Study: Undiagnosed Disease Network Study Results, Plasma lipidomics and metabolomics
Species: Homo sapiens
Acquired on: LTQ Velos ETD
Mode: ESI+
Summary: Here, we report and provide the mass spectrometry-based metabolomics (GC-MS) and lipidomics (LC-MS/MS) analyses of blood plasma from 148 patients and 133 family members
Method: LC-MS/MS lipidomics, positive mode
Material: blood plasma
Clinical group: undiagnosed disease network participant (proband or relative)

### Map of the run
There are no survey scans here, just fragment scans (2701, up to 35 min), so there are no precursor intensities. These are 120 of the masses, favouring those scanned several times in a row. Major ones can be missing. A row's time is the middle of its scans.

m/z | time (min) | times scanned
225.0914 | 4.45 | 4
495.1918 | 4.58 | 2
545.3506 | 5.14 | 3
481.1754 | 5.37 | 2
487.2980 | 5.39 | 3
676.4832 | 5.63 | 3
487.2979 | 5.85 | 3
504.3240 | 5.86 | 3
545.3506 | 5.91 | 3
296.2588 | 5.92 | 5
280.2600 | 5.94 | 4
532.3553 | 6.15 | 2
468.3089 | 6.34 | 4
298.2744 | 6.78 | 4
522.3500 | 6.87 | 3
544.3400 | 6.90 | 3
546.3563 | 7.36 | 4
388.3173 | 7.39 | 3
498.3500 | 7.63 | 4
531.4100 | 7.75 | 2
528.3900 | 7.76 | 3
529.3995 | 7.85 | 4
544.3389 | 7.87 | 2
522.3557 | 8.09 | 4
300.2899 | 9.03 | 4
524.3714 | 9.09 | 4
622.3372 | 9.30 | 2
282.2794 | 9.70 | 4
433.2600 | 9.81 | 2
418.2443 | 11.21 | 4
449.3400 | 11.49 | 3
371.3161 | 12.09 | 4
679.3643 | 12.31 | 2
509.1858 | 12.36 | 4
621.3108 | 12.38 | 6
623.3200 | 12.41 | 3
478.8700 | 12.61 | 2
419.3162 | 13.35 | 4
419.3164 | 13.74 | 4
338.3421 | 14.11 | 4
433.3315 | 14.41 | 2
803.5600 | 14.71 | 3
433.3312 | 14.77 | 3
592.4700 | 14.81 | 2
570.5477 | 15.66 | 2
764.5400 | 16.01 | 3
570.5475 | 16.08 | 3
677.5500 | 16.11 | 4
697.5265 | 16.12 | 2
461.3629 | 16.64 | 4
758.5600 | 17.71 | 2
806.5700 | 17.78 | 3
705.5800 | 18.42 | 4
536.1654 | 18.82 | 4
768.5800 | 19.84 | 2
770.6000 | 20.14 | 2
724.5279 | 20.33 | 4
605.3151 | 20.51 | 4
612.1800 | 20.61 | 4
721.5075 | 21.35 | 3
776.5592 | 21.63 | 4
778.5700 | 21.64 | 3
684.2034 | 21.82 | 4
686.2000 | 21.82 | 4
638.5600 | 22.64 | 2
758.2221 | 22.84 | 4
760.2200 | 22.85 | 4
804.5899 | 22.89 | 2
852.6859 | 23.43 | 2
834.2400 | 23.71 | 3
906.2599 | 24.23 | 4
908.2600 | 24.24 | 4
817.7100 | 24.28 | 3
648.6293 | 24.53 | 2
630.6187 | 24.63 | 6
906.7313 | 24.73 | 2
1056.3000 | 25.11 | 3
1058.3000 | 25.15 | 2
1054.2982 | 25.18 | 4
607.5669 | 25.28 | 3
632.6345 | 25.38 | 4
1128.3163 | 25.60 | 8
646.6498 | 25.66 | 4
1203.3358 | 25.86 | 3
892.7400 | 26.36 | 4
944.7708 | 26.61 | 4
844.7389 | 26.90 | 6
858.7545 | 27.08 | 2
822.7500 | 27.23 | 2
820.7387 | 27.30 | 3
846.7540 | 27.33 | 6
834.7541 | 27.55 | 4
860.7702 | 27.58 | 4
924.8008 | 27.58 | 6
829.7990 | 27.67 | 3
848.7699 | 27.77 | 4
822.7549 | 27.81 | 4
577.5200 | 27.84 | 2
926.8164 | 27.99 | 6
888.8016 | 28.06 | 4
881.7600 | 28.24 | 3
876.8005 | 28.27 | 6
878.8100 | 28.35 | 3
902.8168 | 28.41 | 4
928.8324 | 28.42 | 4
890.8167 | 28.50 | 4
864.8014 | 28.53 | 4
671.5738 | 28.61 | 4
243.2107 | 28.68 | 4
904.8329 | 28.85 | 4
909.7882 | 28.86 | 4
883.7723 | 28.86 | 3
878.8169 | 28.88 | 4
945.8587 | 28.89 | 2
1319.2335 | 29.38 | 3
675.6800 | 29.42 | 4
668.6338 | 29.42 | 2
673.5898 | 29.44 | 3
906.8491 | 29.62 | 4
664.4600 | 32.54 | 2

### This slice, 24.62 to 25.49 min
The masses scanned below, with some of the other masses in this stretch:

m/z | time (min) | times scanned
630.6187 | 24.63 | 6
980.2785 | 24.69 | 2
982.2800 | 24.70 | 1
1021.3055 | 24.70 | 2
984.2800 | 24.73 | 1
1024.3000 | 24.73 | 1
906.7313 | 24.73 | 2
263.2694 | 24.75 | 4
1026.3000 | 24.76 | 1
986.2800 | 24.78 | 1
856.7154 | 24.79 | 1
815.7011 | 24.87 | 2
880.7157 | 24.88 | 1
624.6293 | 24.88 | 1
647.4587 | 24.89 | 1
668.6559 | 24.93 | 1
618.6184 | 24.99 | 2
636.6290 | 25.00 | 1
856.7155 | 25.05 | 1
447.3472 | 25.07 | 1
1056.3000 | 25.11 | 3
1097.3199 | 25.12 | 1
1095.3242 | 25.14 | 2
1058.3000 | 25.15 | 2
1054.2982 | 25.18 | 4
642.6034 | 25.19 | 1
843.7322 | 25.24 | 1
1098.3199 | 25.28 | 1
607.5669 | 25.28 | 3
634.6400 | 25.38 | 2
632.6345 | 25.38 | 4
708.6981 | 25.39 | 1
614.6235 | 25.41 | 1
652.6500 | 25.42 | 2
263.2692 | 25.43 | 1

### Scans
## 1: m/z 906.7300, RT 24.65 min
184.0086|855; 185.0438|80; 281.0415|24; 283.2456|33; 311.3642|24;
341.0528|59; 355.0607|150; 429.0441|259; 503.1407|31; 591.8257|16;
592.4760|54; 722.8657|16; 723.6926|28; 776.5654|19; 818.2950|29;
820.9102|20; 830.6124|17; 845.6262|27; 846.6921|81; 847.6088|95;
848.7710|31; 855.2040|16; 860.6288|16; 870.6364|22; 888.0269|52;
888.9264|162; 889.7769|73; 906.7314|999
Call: Tentative composition C54H101NO7P+. This scan alone may not settle the call.

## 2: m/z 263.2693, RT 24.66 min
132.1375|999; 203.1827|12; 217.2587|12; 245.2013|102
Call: Tentative composition C14H35N2O2+. This scan alone may not settle the call.
Annotated peaks: 132.1375 C7H18NO+ (loss of C7H17NO)

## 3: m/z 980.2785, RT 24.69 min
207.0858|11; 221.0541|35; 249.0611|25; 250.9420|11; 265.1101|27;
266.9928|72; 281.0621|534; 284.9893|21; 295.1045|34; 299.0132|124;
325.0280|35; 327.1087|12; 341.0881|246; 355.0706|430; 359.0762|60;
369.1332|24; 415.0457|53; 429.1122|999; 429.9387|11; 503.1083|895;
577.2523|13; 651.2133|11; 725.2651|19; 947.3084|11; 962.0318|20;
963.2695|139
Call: Reads as siloxane background ion. This scan alone may not settle the call.

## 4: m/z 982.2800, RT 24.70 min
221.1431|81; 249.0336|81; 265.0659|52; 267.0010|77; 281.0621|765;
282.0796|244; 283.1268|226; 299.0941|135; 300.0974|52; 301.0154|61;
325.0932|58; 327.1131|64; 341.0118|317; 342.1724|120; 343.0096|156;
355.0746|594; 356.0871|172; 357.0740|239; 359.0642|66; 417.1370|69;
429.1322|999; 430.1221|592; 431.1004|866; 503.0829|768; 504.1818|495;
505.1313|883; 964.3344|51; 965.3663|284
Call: Tentative composition C43H52NO25+. This scan alone may not settle the call.
Annotated peaks: 299.0941 C20H13NO2+•; 325.0932 C15H17O8+; 429.1322 C26H21O6+; 431.1004 C24H17NO7+•; 503.0829 C23H19O13+; 504.1818 C32H26NO5+; 505.1313 C34H19NO4+•

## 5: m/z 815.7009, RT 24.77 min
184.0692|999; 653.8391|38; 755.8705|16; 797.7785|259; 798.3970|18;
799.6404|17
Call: Ion formula C47H96N2O6P+; adduct and structure open.

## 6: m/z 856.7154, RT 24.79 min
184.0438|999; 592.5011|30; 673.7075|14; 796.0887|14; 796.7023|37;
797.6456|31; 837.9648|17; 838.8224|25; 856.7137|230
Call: Ion formula C50H99NO7P+; adduct and structure open. This scan alone may not settle the call.

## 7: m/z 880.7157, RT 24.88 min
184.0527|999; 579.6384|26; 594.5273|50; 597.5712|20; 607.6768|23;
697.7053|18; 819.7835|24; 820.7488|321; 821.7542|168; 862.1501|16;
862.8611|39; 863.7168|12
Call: Tentatively the lipid PC O-44:4 (C52H98NO7P, [M+H]+). This scan alone may not settle the call.

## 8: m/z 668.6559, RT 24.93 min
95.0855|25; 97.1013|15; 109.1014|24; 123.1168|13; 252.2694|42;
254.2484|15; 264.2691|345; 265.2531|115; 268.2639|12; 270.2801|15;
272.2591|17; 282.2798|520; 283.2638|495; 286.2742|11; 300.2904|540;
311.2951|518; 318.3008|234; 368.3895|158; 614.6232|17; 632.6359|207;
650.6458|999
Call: Probably Cer 42:0;O3, C42H85NO4, as [M+H]+.
Annotated peaks: 252.2694 C17H34N+; 264.2691 C18H34N+; 265.2531 C18H33O+; 282.2798 C18H36NO+; 283.2638 C18H35O2+; 300.2904 C18H38NO2+; 311.2951 C20H39O2+; 318.3008 C18H40NO3+; 368.3895 C24H50NO+; 632.6359 C42H82NO2+ (loss of 2 H2O); 650.6458 C42H84NO3+ (loss of H2O)

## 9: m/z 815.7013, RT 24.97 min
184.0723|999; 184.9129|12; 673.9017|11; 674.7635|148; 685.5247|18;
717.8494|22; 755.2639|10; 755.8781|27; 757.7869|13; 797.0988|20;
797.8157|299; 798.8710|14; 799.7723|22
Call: sphingomyelin; SM 42:1;O2; C47H95N2O6P; [M+H]+. Only the total of carbons and double bonds is known.

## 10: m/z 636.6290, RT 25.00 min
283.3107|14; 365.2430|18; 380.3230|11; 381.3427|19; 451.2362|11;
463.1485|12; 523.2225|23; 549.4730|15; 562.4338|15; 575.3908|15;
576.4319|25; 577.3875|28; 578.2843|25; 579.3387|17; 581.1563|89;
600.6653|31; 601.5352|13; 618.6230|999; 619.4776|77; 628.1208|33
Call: Reads as inorganic or metal-containing ion. This scan alone may not settle the call.

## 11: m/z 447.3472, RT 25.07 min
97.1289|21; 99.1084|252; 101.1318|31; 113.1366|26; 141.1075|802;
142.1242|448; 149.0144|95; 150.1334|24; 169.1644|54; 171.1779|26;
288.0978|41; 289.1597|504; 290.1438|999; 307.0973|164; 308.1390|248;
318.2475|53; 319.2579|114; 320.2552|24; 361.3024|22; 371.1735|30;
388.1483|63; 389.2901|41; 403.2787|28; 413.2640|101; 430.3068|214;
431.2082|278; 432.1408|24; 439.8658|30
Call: Tentative composition C28H47O4+. This scan alone may not settle the call. Some main peaks are unassigned, so the spectrum may be mixed.

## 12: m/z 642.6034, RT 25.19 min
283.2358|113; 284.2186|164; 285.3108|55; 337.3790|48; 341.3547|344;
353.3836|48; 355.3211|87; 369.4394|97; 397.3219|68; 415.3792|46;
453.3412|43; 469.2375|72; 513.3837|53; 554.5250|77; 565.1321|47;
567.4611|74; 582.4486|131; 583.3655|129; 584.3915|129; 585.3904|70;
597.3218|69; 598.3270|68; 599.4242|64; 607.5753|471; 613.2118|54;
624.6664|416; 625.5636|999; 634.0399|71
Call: Tentative composition C39H80NO5+.

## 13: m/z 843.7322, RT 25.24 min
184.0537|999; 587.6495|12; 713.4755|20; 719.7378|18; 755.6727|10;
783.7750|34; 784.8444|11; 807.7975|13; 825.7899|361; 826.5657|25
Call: Tentative composition C49H100N2O6P+. This scan alone may not settle the call.

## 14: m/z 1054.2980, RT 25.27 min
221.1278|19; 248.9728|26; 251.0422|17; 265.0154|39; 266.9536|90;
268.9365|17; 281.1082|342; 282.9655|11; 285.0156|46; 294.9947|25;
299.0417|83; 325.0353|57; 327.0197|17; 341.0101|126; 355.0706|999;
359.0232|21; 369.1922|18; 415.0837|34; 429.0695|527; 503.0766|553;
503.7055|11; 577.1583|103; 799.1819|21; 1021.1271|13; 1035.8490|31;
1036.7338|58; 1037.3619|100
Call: Reads as siloxane background ion. This scan alone may not settle the call.

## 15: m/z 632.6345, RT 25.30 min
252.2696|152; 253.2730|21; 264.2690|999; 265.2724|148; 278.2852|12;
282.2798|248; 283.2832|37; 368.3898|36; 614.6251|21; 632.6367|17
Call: Cer 18:1;O2/24:0, C42H83NO3, [M+H-H2O]+; ceramide by its class-specific fragments.
Annotated peaks: 252.2696 C17H34N+; 264.2690 C18H34N+; 282.2798 C18H36NO+; 632.6367 C42H82NO2+ (precursor)

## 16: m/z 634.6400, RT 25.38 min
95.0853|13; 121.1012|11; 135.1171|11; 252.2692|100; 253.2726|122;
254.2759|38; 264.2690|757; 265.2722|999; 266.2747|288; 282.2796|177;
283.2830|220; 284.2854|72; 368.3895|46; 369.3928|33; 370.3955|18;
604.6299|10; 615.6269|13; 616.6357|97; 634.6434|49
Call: Tentative composition C42H82NO2+. What was isolated is the M+2 isotope of that ion.

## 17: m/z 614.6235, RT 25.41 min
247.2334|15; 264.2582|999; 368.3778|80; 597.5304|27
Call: Tentative composition C42H80NO+. Another ion of the same compound would help confirm this. Some main peaks are unassigned, so the spectrum may be mixed.

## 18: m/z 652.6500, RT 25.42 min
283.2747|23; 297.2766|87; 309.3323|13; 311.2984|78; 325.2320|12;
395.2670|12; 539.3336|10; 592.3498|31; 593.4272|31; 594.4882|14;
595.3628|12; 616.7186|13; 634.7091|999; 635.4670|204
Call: Tentative composition C42H84NO3+. What was isolated is the M+2 isotope of that ion.

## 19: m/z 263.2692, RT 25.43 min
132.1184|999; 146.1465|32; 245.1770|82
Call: Tentative composition C14H35N2O2+. This scan alone may not settle the call. Some main peaks are unassigned, so the spectrum may be mixed.

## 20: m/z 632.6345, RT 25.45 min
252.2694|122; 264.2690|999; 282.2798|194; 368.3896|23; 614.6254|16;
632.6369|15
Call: ceramide; Cer 18:1;O2/24:0; C42H83NO3; [M+H-H2O]+.
Annotated peaks: 252.2694 C17H34N+; 264.2690 C18H34N+; 282.2798 C18H36NO+; 632.6369 C42H82NO2+ (precursor)

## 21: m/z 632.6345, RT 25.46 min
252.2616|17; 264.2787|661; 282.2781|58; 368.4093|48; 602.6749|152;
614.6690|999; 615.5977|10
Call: Tentative composition C42H82NO2+. This scan alone may not settle the call. Some main peaks are unassigned, so the spectrum may be mixed.

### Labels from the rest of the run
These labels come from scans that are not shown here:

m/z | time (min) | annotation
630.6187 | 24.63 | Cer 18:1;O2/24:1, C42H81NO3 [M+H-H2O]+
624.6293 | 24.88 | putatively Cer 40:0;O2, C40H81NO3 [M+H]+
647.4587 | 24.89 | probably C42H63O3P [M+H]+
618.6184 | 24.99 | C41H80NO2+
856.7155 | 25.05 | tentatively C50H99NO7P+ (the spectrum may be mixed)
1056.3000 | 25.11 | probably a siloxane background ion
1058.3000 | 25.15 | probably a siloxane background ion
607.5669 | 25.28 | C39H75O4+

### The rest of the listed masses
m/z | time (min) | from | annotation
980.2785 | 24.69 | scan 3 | probably a siloxane background ion
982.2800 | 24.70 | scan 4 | tentatively C43H52NO25+
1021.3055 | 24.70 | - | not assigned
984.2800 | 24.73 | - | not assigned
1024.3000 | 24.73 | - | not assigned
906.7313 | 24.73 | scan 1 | tentatively C54H101NO7P+
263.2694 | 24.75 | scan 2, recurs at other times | tentatively C14H35N2O2+ (perhaps background, or a peak's tail)
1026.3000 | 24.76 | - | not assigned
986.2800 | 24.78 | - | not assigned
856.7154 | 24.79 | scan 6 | probably C50H99NO7P+
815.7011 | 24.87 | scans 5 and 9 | SM 42:1;O2, C47H95N2O6P [M+H]+
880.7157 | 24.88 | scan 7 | tentatively PC O-44:4, C52H98NO7P [M+H]+
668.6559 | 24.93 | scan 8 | likely Cer 42:0;O3, C42H85NO4 [M+H]+
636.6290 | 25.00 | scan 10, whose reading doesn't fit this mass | not assigned
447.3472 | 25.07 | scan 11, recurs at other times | tentatively C28H47O4+ (the spectrum may be mixed) (perhaps background, or a peak's tail)
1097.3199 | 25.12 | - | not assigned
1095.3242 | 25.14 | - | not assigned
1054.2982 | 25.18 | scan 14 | probably a siloxane background ion
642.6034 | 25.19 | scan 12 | tentatively C39H80NO5+
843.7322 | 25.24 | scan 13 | tentatively C49H100N2O6P+
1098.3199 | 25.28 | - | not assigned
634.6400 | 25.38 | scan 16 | perhaps an isotope peak of C42H82NO2+
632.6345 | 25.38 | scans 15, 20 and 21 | Cer 18:1;O2/24:0, C42H83NO3 [M+H-H2O]+
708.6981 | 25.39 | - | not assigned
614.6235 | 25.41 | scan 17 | tentatively C42H80NO+ (the spectrum may be mixed)
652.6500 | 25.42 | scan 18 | perhaps an isotope peak of C42H84NO3+
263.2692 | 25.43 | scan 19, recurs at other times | tentatively C14H35N2O2+ (the spectrum may be mixed) (perhaps background, or a peak's tail)